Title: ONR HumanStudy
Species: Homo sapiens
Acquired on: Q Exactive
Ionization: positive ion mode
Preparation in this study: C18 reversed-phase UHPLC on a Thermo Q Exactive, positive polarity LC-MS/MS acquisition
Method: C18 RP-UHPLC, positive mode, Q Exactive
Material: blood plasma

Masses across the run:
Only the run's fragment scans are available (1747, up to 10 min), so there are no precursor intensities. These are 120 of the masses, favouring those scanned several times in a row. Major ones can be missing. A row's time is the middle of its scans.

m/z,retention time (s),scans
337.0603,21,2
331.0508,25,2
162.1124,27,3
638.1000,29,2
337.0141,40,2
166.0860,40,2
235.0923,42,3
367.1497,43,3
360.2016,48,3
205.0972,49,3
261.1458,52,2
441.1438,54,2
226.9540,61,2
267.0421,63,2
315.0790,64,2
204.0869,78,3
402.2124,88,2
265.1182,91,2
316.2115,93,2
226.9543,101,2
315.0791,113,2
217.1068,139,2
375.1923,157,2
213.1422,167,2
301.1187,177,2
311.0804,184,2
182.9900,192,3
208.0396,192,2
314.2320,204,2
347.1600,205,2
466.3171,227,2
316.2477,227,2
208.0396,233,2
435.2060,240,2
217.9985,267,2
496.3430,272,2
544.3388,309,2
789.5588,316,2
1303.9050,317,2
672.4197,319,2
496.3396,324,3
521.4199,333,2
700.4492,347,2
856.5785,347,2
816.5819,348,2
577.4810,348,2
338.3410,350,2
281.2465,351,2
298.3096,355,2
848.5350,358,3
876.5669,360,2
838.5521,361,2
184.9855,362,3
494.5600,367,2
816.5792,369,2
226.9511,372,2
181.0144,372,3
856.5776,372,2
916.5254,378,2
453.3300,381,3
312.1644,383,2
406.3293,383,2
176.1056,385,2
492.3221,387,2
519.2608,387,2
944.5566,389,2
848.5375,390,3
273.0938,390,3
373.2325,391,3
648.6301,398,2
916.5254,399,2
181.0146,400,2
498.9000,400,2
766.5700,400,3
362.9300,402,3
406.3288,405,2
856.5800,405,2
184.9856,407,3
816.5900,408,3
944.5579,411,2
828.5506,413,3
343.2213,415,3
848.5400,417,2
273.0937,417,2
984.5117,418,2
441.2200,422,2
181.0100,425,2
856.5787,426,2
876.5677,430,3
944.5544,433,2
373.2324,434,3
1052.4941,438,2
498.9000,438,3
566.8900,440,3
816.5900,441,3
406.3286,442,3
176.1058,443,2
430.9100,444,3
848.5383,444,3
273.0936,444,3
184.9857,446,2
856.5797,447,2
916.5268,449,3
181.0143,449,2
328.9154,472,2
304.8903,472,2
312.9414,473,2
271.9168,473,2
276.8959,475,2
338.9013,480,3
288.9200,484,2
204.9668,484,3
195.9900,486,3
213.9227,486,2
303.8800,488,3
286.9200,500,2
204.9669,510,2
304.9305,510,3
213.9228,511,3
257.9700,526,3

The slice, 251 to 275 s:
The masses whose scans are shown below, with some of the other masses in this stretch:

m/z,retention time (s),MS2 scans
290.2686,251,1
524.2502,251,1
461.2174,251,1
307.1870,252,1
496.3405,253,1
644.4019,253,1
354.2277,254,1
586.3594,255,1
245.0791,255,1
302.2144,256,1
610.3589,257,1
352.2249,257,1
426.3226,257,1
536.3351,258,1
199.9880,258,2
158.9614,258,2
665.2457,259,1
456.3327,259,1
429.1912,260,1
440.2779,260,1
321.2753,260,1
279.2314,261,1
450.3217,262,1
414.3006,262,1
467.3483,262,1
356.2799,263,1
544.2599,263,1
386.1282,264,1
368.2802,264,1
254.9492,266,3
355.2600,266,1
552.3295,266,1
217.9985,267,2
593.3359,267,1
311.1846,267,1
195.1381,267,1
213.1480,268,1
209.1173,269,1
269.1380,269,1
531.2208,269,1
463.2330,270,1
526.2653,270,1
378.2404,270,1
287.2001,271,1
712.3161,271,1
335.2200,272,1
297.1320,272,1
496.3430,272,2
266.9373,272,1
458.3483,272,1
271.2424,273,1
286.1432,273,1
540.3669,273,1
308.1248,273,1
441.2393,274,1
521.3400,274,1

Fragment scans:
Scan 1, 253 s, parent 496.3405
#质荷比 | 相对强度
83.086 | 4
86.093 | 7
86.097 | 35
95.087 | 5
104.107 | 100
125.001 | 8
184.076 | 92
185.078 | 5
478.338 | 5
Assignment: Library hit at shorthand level: LPC 16:0 | C24H51NO7P | [M]+. Compound class: lysophosphatidylcholine.
Peak formulas, by exact mass:
- 86.097: C5H12N+
- 104.107: C5H14NO+
- 125.001: C2H6O4P+
- 184.076: C12H10NO+

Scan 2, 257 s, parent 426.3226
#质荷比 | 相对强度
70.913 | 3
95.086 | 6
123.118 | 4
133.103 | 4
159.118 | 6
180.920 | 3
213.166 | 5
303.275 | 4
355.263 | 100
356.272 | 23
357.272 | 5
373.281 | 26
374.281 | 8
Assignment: Ion formula C24H44NO5+; adduct and structure open. Likely class: Steroids and steroid derivatives.
Peak formulas, by exact mass:
- 95.086: C7H11+
- 355.263: C24H35O2+
- 356.272: C24H36O2+•

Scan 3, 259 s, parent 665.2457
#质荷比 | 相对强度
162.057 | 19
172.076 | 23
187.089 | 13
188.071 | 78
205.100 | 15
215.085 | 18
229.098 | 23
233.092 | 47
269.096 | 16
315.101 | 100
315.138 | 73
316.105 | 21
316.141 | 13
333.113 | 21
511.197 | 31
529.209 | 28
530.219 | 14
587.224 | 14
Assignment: Unassigned.

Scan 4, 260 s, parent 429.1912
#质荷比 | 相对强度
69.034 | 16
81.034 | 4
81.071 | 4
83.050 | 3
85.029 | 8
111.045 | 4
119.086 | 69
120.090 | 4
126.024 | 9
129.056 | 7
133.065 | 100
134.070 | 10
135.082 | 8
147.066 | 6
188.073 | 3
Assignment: Best ion formula, uncertain: C24H29O7+.
Peak formulas, by exact mass:
- 69.034: C4H5O+
- 81.034: C5H5O+
- 85.029: C4H5O2+
- 119.086: C9H11+
- 133.065: C9H9O+
- 147.066: C6H11O4+

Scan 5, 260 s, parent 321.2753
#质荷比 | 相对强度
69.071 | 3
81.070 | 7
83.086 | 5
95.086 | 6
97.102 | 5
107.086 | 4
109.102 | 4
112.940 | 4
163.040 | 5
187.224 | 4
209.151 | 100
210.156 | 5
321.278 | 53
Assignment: Fragments with one fitting formula: 95.086 C7H11+, 81.070 C6H9+. Ranked ion formulas (unconfirmed): C16H37N2O4+ 0.11.

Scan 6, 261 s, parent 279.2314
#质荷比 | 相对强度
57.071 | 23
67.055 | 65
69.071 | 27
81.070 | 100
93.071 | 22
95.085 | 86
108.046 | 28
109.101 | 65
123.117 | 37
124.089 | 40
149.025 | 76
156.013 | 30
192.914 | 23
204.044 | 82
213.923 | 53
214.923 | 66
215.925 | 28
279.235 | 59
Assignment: Fragments with one fitting formula: 123.117 C9H15+, 109.101 C8H13+, 95.085 C7H11+, 93.071 C7H9+, 81.070 C6H9+, 69.071 C5H9+, 67.055 C5H7+, 57.071 C4H9+.

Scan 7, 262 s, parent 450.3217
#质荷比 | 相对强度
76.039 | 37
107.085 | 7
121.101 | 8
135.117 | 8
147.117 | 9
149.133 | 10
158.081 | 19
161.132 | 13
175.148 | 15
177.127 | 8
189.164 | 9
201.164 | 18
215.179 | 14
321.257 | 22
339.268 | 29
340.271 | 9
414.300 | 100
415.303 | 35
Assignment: Level 2: Glycoursodeoxycholic acid | C26H43NO5 | [M+H]+ | CC(CCC(=O)NCC(=O)O)C1CCC2C3C(O)CC4CC(O)CCC4(C)C3CCC12C Ambiguous: glycodeoxycholic acid (CC(CCC(=O)NCC(=O)O)C1CCC2C3CCC4CC(O)CCC4(C)C3CC(O)C12C) fits too. (Lipids and lipid-like molecules / Steroids and steroid derivatives).
Peak formulas, by exact mass:
- 76.039: C2H6NO2+
- 107.085: C8H11+
- 121.101: C9H13+
- 135.117: C10H15+
- 147.117: C11H15+
- 149.133: C11H17+
- 158.081: C7H12NO3+
- 161.132: C12H17+
- 175.148: C13H19+
- 177.127: C12H17O+
- 189.164: C14H21+
- 201.164: C15H21+
- 215.179: C16H23+
- 321.257: C24H33+
- 339.268: C24H35O+
- 414.300: C26H40NO3+

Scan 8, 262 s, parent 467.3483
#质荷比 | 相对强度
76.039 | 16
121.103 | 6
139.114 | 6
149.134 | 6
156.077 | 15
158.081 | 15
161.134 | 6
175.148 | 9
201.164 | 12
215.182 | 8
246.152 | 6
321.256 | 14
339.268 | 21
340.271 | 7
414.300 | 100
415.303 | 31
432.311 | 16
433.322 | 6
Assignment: Appears at about the same time as scan 7, and together they fit one molecule, C26H43NO5, as [M+H]+ there and [M+NH4]+ here. [M+NH4]+ of C26H43NO5; probably Glycoursodeoxycholic acid, CC(CCC(=O)NCC(=O)O)C1CCC2C3C(O)CC4CC(O)CCC4(C)C3CCC12C or a near isomer. Likely class: Steroids and steroid derivatives.
Peak formulas, by exact mass:
- 76.039: C2H6NO2+
- 158.081: C7H12NO3+
- 175.148: C13H19+
- 201.164: C15H21+
- 321.256: C24H33+
- 339.268: C24H35O+
- 414.300: C26H40NO3+
- 432.311: C26H42NO4+

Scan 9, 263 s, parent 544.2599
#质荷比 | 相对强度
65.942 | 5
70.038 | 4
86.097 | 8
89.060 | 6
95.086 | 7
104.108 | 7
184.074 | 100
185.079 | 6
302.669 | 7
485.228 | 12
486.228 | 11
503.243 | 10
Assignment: Fragments with one fitting formula: 104.108 C5H14NO+, 95.086 C7H11+, 89.060 C4H9O2+, 86.097 C5H12N+.

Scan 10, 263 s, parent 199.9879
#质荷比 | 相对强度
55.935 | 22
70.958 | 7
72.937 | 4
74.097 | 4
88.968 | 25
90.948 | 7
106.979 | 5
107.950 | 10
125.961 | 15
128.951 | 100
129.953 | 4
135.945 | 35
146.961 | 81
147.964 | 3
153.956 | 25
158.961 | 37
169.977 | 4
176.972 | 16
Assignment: Likely inorganic or metal-containing ion.

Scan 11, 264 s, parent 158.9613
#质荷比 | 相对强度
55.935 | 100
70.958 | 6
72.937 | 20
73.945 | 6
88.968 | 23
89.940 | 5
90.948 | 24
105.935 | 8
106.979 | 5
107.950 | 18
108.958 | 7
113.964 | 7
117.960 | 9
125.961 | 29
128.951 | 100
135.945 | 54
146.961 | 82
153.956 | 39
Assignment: Likely salt cluster ion.

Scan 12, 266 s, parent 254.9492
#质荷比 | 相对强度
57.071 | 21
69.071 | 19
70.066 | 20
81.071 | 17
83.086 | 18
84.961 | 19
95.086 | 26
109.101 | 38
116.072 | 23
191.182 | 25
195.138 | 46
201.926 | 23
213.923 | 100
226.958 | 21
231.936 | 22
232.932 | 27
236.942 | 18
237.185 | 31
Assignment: Likely inorganic or metal-containing ion. A better scan would help confirm this.

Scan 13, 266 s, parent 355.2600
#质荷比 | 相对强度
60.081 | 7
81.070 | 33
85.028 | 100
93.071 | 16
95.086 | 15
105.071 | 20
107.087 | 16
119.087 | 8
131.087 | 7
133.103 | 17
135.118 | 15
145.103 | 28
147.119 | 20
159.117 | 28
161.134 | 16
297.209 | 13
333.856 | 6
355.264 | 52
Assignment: Best ion formula, uncertain: C24H35O2+.
Peak formulas, by exact mass:
- 81.070: C6H9+
- 85.028: C4H5O2+
- 93.071: C7H9+
- 95.086: C7H11+
- 105.071: C8H9+
- 107.087: C8H11+
- 131.087: C10H11+
- 159.117: C12H15+
- 355.264: C24H35O2+ (precursor)

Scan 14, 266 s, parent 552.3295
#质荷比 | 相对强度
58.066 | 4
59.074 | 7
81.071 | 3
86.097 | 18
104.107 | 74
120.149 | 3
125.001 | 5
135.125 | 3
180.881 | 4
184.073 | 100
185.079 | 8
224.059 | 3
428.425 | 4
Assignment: Tentatively the lipid LPC 18:2;O2 (C26H50NO9P, [M+H]+).
Peak formulas, by exact mass:
- 86.097: C5H12N+
- 104.107: C5H14NO+
- 184.073: C5H15NO4P+

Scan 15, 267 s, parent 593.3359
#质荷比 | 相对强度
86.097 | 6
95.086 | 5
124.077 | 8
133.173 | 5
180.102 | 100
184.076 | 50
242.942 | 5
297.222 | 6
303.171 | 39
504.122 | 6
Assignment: Fragments with one fitting formula: 95.086 C7H11+, 86.097 C5H12N+.

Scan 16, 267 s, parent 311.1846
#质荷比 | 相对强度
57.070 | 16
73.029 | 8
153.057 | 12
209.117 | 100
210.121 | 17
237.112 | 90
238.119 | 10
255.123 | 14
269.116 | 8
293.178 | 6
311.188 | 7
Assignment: C17H27O5+; most likely C17H26O5 as [M+H]+. No structure assigned.
Peak formulas, by exact mass:
- 57.070: C4H9+
- 73.029: C3H5O2+
- 209.117: C12H17O3+
- 237.112: C13H17O4+
- 238.119: C13H18O4+•
- 255.123: C13H19O5+
- 311.188: C17H27O5+ (precursor)

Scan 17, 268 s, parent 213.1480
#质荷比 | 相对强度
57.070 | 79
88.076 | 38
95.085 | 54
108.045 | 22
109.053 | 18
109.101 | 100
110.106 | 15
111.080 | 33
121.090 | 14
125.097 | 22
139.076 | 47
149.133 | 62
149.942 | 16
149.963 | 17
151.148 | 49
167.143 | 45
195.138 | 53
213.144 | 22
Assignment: Losses from the precursor: H2O to 195.138, CH2O2 to 167.143, CH2O2 + H2O to 149.133. Fragments with one fitting formula: 151.148 C11H19+, 149.133 C11H17+, 109.101 C8H13+, 95.085 C7H11+, 57.070 C4H9+.

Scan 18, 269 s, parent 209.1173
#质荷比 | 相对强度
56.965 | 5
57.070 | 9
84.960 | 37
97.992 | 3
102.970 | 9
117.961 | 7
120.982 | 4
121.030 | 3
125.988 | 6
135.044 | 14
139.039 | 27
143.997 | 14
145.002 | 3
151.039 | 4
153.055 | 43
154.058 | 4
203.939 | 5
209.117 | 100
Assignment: Best ion formula, uncertain: C12H17O3+. Possibly formed in the source.
Peak formulas, by exact mass:
- 57.070: C4H9+
- 135.044: C8H7O2+
- 139.039: C7H7O3+
- 151.039: C8H7O3+
- 153.055: C8H9O3+
- 209.117: C12H17O3+ (precursor)

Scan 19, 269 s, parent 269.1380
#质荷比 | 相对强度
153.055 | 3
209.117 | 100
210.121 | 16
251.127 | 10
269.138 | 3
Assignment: Tentatively CCCCCc1oc(CCC(=O)O)c(C(=O)O)c1C (C14H20O5, [M+H]+).
Peak formulas, by exact mass:
- 209.117: C12H17O3+
- 251.127: C14H19O4+
- 269.138: C14H21O5+ (precursor)
Possible structures for C14H20O5 [M+H]+ (probability):
- CCCCCc1oc(CCC(=O)O)c(C(=O)O)c1C, p=64%
- not listed, p=36%

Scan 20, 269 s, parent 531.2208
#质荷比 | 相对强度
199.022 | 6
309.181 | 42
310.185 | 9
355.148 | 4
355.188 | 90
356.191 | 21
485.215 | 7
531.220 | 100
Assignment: C26H36NaO10+; most likely C26H36O10 as [M+Na]+. No structure assigned.
Peak formulas, by exact mass:
- 199.022: C6H8NaO6+
- 309.181: C19H26NaO2+
- 355.188: C20H28NaO4+
- 485.215: C25H34NaO8+
- 531.220: C26H36NaO10+ (precursor)

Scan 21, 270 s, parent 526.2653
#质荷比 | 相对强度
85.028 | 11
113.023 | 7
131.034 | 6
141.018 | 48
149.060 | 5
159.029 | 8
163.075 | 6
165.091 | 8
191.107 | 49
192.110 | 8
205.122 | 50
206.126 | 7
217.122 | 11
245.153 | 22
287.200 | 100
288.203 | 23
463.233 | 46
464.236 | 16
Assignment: Appears at about the same time as scan 20, and together they fit one molecule, C26H36O10, as [M+Na]+ there and [M+NH4]+ here. The ion is then C26H40NO10+.
Peak formulas, by exact mass:
- 85.028: C4H5O2+
- 113.023: C5H5O3+
- 131.034: C5H7O4+
- 141.018: C6H5O4+
- 149.060: C9H9O2+
- 159.029: C6H7O5+
- 163.075: C10H11O2+
- 165.091: C10H13O2+
- 191.107: C12H15O2+
- 205.122: C13H17O2+
- 217.122: C14H17O2+
- 245.153: C16H21O2+
- 287.200: C19H27O2+
- 463.233: C25H35O8+

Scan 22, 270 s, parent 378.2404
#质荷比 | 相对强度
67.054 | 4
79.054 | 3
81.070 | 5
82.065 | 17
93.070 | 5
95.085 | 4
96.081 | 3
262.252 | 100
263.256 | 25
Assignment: Ion formula C18H37NO5P+; adduct and structure open.

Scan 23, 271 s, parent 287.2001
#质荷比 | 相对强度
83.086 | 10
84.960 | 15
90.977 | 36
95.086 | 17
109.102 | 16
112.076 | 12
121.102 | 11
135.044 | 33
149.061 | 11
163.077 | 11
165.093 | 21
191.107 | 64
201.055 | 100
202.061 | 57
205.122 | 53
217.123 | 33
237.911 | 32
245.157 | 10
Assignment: Best ion formula, uncertain: C19H27O2+.

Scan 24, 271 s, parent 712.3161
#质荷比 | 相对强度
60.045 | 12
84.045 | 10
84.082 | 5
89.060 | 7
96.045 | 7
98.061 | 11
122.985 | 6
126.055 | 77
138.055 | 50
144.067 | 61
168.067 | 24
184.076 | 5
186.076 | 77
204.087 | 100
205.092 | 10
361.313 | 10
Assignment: Fragments with one fitting formula: 89.060 C4H9O2+, 84.045 C4H6NO+, 60.045 C2H6NO+.

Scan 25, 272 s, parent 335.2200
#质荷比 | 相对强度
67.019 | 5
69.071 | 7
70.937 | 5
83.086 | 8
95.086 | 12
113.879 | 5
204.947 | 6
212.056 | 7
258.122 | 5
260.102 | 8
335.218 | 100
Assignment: Best ion formula, uncertain: C18H32NaO4+. A better scan would help confirm this.

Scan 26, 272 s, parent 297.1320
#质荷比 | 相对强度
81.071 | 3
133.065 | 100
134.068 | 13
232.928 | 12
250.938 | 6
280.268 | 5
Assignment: C15H21O6+; most likely C15H20O6 as [M+H]+. No structure assigned.
Peak formulas, by exact mass:
- 133.065: C9H9O+

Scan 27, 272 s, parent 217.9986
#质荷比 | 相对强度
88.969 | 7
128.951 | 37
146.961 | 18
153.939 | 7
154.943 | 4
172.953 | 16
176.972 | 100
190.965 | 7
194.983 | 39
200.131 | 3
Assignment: Likely inorganic or metal-containing ion.

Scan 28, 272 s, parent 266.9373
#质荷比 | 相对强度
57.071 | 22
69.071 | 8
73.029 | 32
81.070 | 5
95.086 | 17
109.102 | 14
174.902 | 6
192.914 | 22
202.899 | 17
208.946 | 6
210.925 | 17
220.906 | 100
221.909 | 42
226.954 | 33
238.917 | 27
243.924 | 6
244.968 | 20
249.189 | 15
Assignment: Likely inorganic or metal-containing ion.

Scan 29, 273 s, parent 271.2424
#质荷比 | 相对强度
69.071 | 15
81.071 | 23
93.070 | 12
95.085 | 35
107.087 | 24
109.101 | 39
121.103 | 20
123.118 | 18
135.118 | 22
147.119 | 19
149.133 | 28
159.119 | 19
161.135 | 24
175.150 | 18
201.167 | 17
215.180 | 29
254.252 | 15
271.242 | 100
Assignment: Ion formula C20H31+; adduct and structure open.
Peak formulas, by exact mass:
- 69.071: C5H9+
- 81.071: C6H9+
- 93.070: C7H9+
- 95.085: C7H11+
- 107.087: C8H11+
- 109.101: C8H13+
- 123.118: C9H15+
- 149.133: C11H17+
- 215.180: C16H23+
- 271.242: C20H31+ (precursor)

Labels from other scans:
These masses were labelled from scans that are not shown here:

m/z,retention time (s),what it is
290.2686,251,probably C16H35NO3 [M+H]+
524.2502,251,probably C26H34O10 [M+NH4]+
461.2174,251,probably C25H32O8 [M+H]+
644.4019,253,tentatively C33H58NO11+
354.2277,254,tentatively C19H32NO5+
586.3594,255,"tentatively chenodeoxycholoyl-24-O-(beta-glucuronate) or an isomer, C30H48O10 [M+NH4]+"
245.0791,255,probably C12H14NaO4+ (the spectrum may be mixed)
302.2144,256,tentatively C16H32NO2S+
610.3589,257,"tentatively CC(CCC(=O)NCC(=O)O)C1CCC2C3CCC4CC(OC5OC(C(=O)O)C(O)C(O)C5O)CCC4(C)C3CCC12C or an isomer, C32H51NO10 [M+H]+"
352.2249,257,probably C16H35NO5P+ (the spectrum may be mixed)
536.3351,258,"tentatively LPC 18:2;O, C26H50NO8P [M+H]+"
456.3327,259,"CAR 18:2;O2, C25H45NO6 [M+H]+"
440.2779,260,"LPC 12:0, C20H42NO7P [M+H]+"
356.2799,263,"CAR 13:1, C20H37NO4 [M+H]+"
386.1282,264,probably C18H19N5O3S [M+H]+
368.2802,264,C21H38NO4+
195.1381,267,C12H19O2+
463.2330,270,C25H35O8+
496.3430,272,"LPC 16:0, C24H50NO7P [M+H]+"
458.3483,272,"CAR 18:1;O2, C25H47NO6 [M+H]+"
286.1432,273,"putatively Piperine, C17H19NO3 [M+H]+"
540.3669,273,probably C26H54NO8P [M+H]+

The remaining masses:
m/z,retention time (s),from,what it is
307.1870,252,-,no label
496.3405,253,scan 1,"putatively LPC 16:0, C24H51NO7P [M]+"
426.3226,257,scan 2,C24H44NO5+
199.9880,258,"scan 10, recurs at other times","probably an inorganic or metal-containing ion (perhaps background, or a peak's tail)"
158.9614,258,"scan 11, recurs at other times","probably a salt cluster ion (perhaps background, or a peak's tail)"
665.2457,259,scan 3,no label
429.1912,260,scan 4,tentatively C24H29O7+
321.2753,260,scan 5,no label
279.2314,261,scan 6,no label
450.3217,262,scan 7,"putatively Glycoursodeoxycholic acid or an isomer, C26H43NO5 [M+H]+"
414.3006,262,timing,probably [M+H-2H2O]+ of the molecule that gives 450.3217 (putatively Glycoursodeoxycholic acid or an isomer)
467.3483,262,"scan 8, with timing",probably [M+NH4]+ of the molecule that gives 450.3217 (putatively Glycoursodeoxycholic acid or an isomer)
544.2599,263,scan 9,no label
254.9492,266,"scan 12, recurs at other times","probably an inorganic or metal-containing ion (perhaps background, or a peak's tail)"
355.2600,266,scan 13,tentatively C24H35O2+
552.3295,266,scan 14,"tentatively LPC 18:2;O2, C26H50NO9P [M+H]+"
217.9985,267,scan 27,probably an inorganic or metal-containing ion
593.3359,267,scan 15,no label
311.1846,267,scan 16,probably C17H26O5 [M+H]+
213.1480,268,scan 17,no label
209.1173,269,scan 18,tentatively C12H17O3+
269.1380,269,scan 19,"tentatively CCCCCc1oc(CCC(=O)O)c(C(=O)O)c1C, C14H20O5 [M+H]+"
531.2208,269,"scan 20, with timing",probably [M+Na]+ of the molecule that gives 526.2653 (C26H36O10)
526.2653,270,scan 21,probably C26H36O10 [M+NH4]+
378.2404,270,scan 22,probably C18H37NO5P+
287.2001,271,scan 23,tentatively C19H27O2+
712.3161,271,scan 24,no label
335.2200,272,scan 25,tentatively C18H32NaO4+
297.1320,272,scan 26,probably C15H20O6 [M+H]+
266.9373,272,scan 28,probably an inorganic or metal-containing ion
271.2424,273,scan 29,C20H31+
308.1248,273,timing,probably [M+Na]+ of the molecule that gives 286.1432 (putatively Piperine)
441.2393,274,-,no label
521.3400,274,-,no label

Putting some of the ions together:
- At 262 s, 3 masses probably come from one molecule, putatively Glycoursodeoxycholic acid or an isomer (C26H43NO5): 450.3217 [M+H]+, 467.3483 [M+NH4]+ and 414.3006 [M+H-2H2O]+.
- At 270 s, 2 masses probably come from one molecule, C26H36O10: 526.2653 [M+NH4]+ and 531.2208 [M+Na]+.
- At 273 s, 2 masses probably come from one molecule, putatively Piperine (C17H19NO3): 286.1432 [M+H]+ and 308.1248 [M+Na]+.